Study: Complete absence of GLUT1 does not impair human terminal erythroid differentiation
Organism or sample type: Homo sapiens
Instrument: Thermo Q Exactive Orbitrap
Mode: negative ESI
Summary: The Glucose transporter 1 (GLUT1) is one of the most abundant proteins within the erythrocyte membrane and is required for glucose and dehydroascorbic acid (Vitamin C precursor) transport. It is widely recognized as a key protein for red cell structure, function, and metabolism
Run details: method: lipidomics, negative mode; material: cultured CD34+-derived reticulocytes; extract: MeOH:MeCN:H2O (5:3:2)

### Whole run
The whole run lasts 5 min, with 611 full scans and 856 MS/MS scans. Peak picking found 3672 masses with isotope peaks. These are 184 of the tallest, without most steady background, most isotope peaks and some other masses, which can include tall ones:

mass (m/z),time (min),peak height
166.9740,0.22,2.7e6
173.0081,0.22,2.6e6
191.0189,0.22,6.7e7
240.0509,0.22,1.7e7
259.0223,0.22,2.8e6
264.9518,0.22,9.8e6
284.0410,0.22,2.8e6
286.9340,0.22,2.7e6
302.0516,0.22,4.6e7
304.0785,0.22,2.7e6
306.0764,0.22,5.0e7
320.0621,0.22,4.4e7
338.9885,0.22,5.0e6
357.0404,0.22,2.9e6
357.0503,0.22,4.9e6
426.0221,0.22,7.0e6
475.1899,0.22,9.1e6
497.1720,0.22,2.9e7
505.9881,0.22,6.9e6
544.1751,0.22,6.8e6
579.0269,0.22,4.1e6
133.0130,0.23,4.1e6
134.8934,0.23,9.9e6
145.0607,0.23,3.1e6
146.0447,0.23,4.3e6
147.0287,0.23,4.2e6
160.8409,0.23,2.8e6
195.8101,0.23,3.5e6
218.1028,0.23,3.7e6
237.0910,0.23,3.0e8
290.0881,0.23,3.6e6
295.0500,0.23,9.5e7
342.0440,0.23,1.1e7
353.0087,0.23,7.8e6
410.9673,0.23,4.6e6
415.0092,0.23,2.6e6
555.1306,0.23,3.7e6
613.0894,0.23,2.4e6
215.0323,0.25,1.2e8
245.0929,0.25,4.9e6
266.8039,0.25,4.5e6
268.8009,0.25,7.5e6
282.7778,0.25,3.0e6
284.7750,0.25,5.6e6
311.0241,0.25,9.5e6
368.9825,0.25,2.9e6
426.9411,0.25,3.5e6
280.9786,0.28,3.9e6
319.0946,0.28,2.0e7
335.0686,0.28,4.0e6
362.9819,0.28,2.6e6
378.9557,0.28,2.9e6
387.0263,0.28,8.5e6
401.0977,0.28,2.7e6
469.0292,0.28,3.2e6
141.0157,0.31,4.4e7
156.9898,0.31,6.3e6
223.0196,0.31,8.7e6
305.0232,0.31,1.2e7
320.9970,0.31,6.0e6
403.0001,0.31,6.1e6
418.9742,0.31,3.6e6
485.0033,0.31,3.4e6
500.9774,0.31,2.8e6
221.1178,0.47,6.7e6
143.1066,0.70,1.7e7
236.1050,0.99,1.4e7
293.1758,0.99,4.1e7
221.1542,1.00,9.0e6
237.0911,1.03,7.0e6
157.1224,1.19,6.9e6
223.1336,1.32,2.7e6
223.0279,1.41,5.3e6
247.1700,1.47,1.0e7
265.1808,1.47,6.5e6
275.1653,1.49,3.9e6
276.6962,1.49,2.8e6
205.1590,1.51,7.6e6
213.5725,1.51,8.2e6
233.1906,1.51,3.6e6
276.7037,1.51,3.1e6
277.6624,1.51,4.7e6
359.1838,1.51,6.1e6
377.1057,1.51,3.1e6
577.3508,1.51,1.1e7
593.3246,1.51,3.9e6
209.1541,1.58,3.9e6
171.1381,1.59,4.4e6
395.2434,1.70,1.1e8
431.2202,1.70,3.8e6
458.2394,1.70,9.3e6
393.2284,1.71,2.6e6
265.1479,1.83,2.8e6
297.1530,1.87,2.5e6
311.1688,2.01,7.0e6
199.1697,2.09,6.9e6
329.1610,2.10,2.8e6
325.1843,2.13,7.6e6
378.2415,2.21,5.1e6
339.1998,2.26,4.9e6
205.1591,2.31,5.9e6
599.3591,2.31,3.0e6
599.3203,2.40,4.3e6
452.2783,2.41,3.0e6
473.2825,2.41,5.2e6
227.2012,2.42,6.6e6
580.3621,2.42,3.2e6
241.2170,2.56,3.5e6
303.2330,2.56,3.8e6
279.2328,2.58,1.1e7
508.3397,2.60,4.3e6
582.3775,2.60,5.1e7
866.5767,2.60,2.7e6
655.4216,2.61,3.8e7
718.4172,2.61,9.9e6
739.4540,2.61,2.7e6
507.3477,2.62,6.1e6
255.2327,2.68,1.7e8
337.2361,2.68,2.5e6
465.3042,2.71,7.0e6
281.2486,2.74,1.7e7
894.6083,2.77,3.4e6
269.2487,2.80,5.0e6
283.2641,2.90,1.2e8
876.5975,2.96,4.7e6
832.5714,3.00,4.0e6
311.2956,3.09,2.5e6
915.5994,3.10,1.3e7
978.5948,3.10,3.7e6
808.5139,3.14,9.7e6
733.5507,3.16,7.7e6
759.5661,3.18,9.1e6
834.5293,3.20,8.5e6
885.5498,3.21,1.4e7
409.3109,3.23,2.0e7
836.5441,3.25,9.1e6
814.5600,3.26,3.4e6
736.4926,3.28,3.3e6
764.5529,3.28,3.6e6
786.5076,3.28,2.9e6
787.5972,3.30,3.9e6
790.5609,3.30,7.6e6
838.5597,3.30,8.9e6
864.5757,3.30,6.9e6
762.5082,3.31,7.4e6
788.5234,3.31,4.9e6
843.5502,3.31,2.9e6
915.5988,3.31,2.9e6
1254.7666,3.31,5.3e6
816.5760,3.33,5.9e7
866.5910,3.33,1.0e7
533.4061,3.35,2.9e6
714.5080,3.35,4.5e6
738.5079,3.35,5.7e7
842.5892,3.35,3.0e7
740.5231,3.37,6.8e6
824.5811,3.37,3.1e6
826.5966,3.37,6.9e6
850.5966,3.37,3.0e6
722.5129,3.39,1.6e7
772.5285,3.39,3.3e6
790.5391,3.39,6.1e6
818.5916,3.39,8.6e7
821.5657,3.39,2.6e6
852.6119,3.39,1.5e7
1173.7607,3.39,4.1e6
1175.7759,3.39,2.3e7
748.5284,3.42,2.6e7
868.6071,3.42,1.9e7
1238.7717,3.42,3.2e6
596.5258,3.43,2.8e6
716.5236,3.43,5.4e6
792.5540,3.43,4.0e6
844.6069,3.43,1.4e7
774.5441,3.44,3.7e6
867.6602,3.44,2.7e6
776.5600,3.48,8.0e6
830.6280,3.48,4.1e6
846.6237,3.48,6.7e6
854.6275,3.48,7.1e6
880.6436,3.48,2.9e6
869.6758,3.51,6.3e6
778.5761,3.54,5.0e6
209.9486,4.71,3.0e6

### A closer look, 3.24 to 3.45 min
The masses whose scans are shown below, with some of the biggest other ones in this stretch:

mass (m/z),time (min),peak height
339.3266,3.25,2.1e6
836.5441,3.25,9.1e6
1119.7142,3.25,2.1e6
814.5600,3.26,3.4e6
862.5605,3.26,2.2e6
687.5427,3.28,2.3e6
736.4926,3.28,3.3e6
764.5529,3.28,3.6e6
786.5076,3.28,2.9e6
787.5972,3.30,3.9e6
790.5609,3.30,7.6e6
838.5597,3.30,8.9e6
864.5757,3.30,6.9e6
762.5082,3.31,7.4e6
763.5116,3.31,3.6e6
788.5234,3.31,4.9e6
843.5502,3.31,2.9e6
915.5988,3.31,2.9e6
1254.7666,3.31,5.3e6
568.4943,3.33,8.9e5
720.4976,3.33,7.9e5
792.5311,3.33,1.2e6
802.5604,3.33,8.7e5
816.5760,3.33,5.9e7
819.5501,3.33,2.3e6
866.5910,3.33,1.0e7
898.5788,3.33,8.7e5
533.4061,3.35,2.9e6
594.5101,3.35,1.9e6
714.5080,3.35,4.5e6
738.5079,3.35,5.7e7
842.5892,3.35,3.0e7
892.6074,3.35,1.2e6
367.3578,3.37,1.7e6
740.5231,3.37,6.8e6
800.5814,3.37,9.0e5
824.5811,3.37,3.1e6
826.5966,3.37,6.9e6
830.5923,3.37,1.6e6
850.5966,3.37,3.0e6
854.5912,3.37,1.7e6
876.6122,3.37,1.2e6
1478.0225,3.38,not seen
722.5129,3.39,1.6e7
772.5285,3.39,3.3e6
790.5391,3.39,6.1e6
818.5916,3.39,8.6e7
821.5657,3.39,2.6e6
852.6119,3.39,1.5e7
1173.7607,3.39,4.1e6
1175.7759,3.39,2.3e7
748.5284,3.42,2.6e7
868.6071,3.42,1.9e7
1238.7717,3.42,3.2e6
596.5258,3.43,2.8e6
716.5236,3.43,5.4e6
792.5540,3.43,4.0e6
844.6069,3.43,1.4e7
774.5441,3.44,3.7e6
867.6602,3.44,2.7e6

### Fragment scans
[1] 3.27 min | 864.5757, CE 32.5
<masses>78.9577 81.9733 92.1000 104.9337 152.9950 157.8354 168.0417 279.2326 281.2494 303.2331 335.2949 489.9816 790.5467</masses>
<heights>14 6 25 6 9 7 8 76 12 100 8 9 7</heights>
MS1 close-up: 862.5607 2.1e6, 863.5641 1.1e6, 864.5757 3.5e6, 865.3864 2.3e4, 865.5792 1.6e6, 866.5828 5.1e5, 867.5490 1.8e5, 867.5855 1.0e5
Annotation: Ion formula C48H83NO10P-; adduct and structure open.

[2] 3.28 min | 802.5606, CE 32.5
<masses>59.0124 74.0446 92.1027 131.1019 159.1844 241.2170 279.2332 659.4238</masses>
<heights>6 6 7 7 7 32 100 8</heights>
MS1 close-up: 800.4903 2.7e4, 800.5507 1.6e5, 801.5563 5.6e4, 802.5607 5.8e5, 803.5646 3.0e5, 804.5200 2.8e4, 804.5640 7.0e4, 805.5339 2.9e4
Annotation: Ion formula C43H81NO10P-; adduct and structure open.

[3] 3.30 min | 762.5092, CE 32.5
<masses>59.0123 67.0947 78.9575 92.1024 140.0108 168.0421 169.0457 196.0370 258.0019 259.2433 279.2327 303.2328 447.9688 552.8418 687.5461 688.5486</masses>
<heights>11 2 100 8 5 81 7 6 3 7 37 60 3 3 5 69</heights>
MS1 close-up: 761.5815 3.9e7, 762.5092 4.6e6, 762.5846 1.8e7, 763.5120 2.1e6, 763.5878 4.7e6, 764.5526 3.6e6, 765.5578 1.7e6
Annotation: Best ion formula, uncertain: C43H73NO8P-. A better scan would help confirm this. Some main peaks are unassigned, so the spectrum may be mixed. The spectrum may be mixed.

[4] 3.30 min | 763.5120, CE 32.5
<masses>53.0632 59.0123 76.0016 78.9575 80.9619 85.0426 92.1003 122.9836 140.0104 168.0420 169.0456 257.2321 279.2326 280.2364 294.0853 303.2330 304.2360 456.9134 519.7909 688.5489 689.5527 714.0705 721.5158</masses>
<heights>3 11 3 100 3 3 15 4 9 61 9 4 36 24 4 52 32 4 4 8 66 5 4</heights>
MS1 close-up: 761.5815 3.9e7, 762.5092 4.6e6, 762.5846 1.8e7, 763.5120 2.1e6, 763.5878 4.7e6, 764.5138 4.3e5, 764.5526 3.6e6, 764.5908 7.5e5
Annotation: Best ion formula, uncertain: C43H73NO8P-. The selected precursor is its M+1 isotope peak. The spectrum may be mixed.

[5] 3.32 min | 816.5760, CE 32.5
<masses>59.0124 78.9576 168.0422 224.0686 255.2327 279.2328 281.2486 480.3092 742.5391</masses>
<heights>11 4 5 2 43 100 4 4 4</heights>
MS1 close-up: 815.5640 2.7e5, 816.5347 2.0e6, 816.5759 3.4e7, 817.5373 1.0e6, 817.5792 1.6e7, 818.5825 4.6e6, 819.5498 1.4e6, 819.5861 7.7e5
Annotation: Comes out with scan 2, and the two masses fit one molecule, C42H80NO8P, as [M+HCOO]- there and [M+CH3COO]- here. Fragments are those of a phosphatidylcholine. Mass fits PC 16:0_18:2, C42H80NO8P, as [M+CH3COO]-. Double-bond positions are not determined.
Annotated peaks:
168.0422 = C4H11NO4P-
255.2327 = C16H31O2-

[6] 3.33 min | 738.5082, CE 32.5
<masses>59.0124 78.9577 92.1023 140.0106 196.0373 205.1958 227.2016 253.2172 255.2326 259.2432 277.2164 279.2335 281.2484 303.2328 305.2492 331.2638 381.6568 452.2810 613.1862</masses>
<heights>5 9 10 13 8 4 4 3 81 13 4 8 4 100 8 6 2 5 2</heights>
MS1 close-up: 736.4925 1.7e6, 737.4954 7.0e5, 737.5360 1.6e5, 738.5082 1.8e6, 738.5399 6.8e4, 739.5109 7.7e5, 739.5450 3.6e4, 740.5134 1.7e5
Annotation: The fragments point to phosphatidylethanolamine: PE 16:0_20:4, C41H74NO8P, [M-H]-.
Annotated peaks:
140.0106 = C2H7NO4P-
196.0373 = C5H11NO5P-
255.2326 = C16H31O2-
331.2638 = C22H35O2-

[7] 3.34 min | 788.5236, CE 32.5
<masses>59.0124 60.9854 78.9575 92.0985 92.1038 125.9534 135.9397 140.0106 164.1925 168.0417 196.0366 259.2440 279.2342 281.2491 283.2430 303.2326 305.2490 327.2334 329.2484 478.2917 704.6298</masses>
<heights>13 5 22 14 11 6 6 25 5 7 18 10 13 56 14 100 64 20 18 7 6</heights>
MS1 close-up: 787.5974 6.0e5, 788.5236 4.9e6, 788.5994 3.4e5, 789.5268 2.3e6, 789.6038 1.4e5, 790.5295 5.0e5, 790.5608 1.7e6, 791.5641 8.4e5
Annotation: Level 3: PE 20:3_20:4 | C45H76NO8P | [M-H]-. Double-bond positions are not determined.
Annotated peaks:
140.0106 = C2H7NO4P-
168.0417 = C4H11NO4P-
196.0366 = C5H11NO5P-
303.2326 = C20H31O2-
478.2917 = C23H45NO7P-

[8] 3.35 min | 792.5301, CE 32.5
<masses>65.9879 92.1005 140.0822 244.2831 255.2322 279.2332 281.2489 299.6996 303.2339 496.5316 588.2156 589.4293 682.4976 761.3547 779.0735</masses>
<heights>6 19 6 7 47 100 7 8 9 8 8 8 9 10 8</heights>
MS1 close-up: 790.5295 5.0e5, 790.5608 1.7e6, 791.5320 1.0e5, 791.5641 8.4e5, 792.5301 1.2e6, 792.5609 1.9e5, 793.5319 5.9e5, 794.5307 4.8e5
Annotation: Appears at about the same time as scan 5, and the two masses fit one molecule, C42H80NO8P, as [M+CH3COO]- there and [M+Cl]- here. So this ion is probably C42H80ClNO8P-.

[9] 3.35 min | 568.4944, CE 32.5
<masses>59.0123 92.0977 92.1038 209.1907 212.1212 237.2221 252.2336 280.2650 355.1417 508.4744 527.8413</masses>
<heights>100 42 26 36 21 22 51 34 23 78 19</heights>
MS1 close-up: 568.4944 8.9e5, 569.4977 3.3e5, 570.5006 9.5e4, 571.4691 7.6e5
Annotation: Best ion formula, uncertain: C34H66NO5-. A better scan would help confirm this.

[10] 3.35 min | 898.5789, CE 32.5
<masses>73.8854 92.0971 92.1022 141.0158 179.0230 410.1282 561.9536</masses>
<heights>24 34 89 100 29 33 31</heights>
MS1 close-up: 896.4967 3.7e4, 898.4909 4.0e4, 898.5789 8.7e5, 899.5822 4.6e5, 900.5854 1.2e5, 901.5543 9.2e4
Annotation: Best ion formula, uncertain: C48H85NO12P-. Another ion of the same compound would help confirm this. Some main peaks are unassigned, so the spectrum may be mixed.

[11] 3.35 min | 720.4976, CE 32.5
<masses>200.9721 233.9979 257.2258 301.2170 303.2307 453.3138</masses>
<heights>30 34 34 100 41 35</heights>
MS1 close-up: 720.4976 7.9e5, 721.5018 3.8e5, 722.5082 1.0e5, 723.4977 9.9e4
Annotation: Ion C41H71NO7P-, likely [M-H]- of C41H72NO7P; structure open.
Annotated peaks:
257.2258 = C19H29-
301.2170 = C20H29O2-

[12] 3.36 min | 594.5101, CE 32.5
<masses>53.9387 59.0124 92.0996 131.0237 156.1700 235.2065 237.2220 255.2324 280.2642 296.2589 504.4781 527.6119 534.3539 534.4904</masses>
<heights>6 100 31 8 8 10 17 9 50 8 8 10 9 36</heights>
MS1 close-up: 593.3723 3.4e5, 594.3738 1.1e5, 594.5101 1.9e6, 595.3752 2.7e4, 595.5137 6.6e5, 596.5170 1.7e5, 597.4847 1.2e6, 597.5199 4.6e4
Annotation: Best ion formula, uncertain: C36H68NO5-. A better scan would help confirm this.

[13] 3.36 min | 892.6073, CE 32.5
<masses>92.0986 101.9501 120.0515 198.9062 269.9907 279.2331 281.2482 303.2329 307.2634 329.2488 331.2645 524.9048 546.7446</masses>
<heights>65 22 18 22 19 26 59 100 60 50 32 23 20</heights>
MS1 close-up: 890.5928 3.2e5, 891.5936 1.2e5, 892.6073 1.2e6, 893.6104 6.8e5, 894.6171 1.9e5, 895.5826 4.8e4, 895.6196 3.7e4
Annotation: Likely the lipid PE 44:6 (C49H86NO8P, [M+HCOO]-).

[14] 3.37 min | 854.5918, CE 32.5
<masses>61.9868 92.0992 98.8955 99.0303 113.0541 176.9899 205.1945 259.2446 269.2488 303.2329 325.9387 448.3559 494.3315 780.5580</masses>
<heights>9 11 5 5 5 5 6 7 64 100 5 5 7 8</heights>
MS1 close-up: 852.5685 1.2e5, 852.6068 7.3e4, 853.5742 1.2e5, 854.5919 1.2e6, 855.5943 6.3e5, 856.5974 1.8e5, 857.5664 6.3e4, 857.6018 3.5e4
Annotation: Ion C47H85NO10P-, likely [M+CH3COO]- of C45H82NO8P; structure open.
Annotated peaks:
205.1945 = C15H25-
448.3559 = C31H46NO-

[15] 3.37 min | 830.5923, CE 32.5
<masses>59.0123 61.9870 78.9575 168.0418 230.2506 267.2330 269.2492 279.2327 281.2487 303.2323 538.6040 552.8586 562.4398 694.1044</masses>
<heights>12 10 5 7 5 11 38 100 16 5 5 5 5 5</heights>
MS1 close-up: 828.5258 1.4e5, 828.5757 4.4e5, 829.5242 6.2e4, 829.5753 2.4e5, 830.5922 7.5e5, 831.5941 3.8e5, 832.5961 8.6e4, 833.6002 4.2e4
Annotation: Ion C45H85NO10P-, likely [M+CH3COO]- of C43H82NO8P; structure open.
Annotated peaks:
168.0418 = C4H11NO4P-
279.2327 = C18H31O2-
303.2323 = C20H31O2-

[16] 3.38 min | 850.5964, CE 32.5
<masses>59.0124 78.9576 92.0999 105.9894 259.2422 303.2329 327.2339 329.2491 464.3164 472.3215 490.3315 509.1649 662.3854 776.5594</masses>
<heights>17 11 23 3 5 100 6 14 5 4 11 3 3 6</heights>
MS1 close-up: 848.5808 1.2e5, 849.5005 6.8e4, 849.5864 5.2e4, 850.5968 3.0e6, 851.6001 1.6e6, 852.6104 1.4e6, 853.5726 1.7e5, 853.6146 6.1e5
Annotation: Best ion formula, uncertain: C48H85NO9P-. Another ion of the same compound would help confirm this.
Annotated peaks:
259.2422 = C19H31-
464.3164 = C30H42NO3-

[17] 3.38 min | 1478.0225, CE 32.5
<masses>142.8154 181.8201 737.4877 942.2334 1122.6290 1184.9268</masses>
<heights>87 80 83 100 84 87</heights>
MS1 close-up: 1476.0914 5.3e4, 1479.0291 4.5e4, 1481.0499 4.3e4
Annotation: Ion formula C82H147N2O16P2-; adduct and structure open. Another ion of the same compound would help confirm this. Some main peaks are unassigned, so the spectrum may be mixed.

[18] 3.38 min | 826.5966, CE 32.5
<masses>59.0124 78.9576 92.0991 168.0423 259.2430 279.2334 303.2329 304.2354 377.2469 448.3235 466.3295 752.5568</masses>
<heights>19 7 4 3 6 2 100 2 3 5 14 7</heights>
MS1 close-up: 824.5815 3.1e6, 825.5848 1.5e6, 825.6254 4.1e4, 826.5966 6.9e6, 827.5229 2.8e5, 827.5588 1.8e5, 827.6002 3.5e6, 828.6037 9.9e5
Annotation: Ion C46H85NO9P-, likely [M+CH3COO]- of C44H82NO7P; structure open.
Annotated peaks:
259.2430 = C19H31-
466.3295 = C23H49NO6P-
752.5568 = C43H79NO7P- loss of C3H6O2

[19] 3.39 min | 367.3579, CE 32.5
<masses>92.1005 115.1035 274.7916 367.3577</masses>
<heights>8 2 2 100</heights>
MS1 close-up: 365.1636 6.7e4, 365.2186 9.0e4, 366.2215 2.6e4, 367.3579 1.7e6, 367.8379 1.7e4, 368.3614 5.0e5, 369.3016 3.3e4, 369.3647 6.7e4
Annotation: Best ion formula, uncertain: C24H47O2-.

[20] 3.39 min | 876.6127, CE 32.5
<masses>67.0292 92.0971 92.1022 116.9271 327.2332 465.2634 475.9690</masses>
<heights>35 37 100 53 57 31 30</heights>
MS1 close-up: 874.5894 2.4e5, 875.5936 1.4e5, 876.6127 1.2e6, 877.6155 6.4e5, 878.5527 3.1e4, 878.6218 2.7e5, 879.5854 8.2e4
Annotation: Best ion formula, uncertain: C50H87NO9P-. A better scan would help confirm this. Some main peaks are unassigned, so the spectrum may be mixed.

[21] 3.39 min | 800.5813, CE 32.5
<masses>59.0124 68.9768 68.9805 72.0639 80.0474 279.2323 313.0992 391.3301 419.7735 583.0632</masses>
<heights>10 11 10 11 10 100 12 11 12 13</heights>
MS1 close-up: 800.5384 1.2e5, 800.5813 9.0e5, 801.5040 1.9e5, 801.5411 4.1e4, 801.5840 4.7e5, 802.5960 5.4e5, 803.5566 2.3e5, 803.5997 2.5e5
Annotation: Ion C44H83NO9P-, likely [M+CH3COO]- of C42H80NO7P; structure open.
Annotated peaks:
279.2323 = C18H31O2-
313.0992 = C18H18O3P-

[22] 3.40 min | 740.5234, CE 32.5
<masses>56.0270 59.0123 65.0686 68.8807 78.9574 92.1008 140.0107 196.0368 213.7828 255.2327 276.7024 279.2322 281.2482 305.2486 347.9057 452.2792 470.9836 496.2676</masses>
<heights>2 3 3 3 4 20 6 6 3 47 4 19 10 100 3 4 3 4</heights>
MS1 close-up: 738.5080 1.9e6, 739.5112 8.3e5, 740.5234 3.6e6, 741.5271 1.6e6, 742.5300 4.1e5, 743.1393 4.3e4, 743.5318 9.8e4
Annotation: Fragments are those of a phosphatidylethanolamine. Mass fits PE 16:0_20:3, C41H76NO8P, as [M-H]-.
Annotated peaks:
140.0107 = C2H7NO4P-
196.0368 = C5H11NO5P-
255.2327 = C16H31O2-
279.2322 = C18H31O2-
281.2482 = C18H33O2-

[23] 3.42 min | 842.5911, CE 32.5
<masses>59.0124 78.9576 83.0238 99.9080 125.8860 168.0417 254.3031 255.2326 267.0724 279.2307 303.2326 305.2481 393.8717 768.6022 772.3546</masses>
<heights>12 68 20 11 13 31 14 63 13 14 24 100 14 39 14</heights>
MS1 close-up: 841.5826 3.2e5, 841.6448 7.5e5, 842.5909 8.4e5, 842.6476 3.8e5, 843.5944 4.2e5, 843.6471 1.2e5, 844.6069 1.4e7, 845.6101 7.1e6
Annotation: Ion C46H85NO10P-, likely [M+HCOO]- of C45H84NO8P; structure open. Class: Glycerophospholipids.
Annotated peaks:
168.0417 = C4H11NO4P-
255.2326 = C16H31O2-
303.2326 = C20H31O2-
305.2481 = C20H33O2-
768.6022 = C45H85O7P-•

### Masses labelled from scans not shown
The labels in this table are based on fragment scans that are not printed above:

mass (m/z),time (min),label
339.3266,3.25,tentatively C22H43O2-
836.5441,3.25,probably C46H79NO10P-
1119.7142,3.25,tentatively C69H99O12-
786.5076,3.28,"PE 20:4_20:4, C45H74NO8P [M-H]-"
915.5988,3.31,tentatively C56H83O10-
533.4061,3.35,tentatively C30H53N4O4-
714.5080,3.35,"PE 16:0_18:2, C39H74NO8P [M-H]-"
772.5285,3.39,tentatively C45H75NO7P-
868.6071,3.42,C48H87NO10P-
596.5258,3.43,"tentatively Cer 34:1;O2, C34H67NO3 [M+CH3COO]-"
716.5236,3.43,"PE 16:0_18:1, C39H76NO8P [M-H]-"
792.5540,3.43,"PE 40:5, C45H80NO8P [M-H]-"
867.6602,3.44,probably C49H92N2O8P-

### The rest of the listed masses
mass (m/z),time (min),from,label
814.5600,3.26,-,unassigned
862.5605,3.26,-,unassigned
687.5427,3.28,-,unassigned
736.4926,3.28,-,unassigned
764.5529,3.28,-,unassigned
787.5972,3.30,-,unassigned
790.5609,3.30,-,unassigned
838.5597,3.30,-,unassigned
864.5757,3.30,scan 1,probably C48H83NO10P-
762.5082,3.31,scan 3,tentatively C43H73NO8P- (the spectrum may be mixed)
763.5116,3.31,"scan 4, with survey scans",probably an isotope peak of 762.5082
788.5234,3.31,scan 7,"PE 20:3_20:4, C45H76NO8P [M-H]-"
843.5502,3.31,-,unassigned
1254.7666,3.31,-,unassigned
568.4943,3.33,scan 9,tentatively C34H66NO5-
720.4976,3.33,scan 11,probably C41H72NO7P [M-H]-
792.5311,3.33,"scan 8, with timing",probably [M+Cl]- of the molecule that gives 816.5760 (PC 16:0_18:2)
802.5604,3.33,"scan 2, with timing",probably [M+HCOO]- of the molecule that gives 816.5760 (PC 16:0_18:2)
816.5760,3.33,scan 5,"PC 16:0_18:2, C42H80NO8P [M+CH3COO]-"
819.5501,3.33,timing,probably [M+NO3]- of the molecule that gives 816.5760 (PC 16:0_18:2)
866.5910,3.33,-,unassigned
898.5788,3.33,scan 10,tentatively C48H85NO12P- (the spectrum may be mixed)
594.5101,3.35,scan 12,tentatively C36H68NO5-
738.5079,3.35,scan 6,"PE 16:0_20:4, C41H74NO8P [M-H]-"
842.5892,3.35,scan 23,probably C45H84NO8P [M+HCOO]-
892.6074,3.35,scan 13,"likely PE 44:6, C49H86NO8P [M+HCOO]-"
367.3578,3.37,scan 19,tentatively C24H47O2-
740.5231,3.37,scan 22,"PE 16:0_20:3, C41H76NO8P [M-H]-"
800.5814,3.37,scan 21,probably C42H80NO7P [M+CH3COO]-
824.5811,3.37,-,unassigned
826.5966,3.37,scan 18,probably C44H82NO7P [M+CH3COO]-
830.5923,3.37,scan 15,probably C43H82NO8P [M+CH3COO]-
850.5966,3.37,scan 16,tentatively C48H85NO9P-
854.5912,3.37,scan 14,probably C45H82NO8P [M+CH3COO]-
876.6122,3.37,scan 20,tentatively C50H87NO9P- (the spectrum may be mixed)
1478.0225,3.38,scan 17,"probably C82H147N2O16P2- (the spectrum may be mixed) (not in the survey scan, so doubtful)"
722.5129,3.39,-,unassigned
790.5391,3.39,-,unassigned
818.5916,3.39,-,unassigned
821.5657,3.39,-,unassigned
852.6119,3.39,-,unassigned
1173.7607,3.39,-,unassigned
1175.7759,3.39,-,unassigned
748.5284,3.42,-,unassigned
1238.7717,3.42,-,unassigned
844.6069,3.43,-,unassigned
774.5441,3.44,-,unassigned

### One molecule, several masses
- At 3.33 min, 4 masses probably come from one molecule, PC 16:0_18:2 (C42H80NO8P): 816.5760 [M+CH3COO]-, 802.5604 [M+HCOO]-, 792.5311 [M+Cl]- and 819.5501 [M+NO3]-.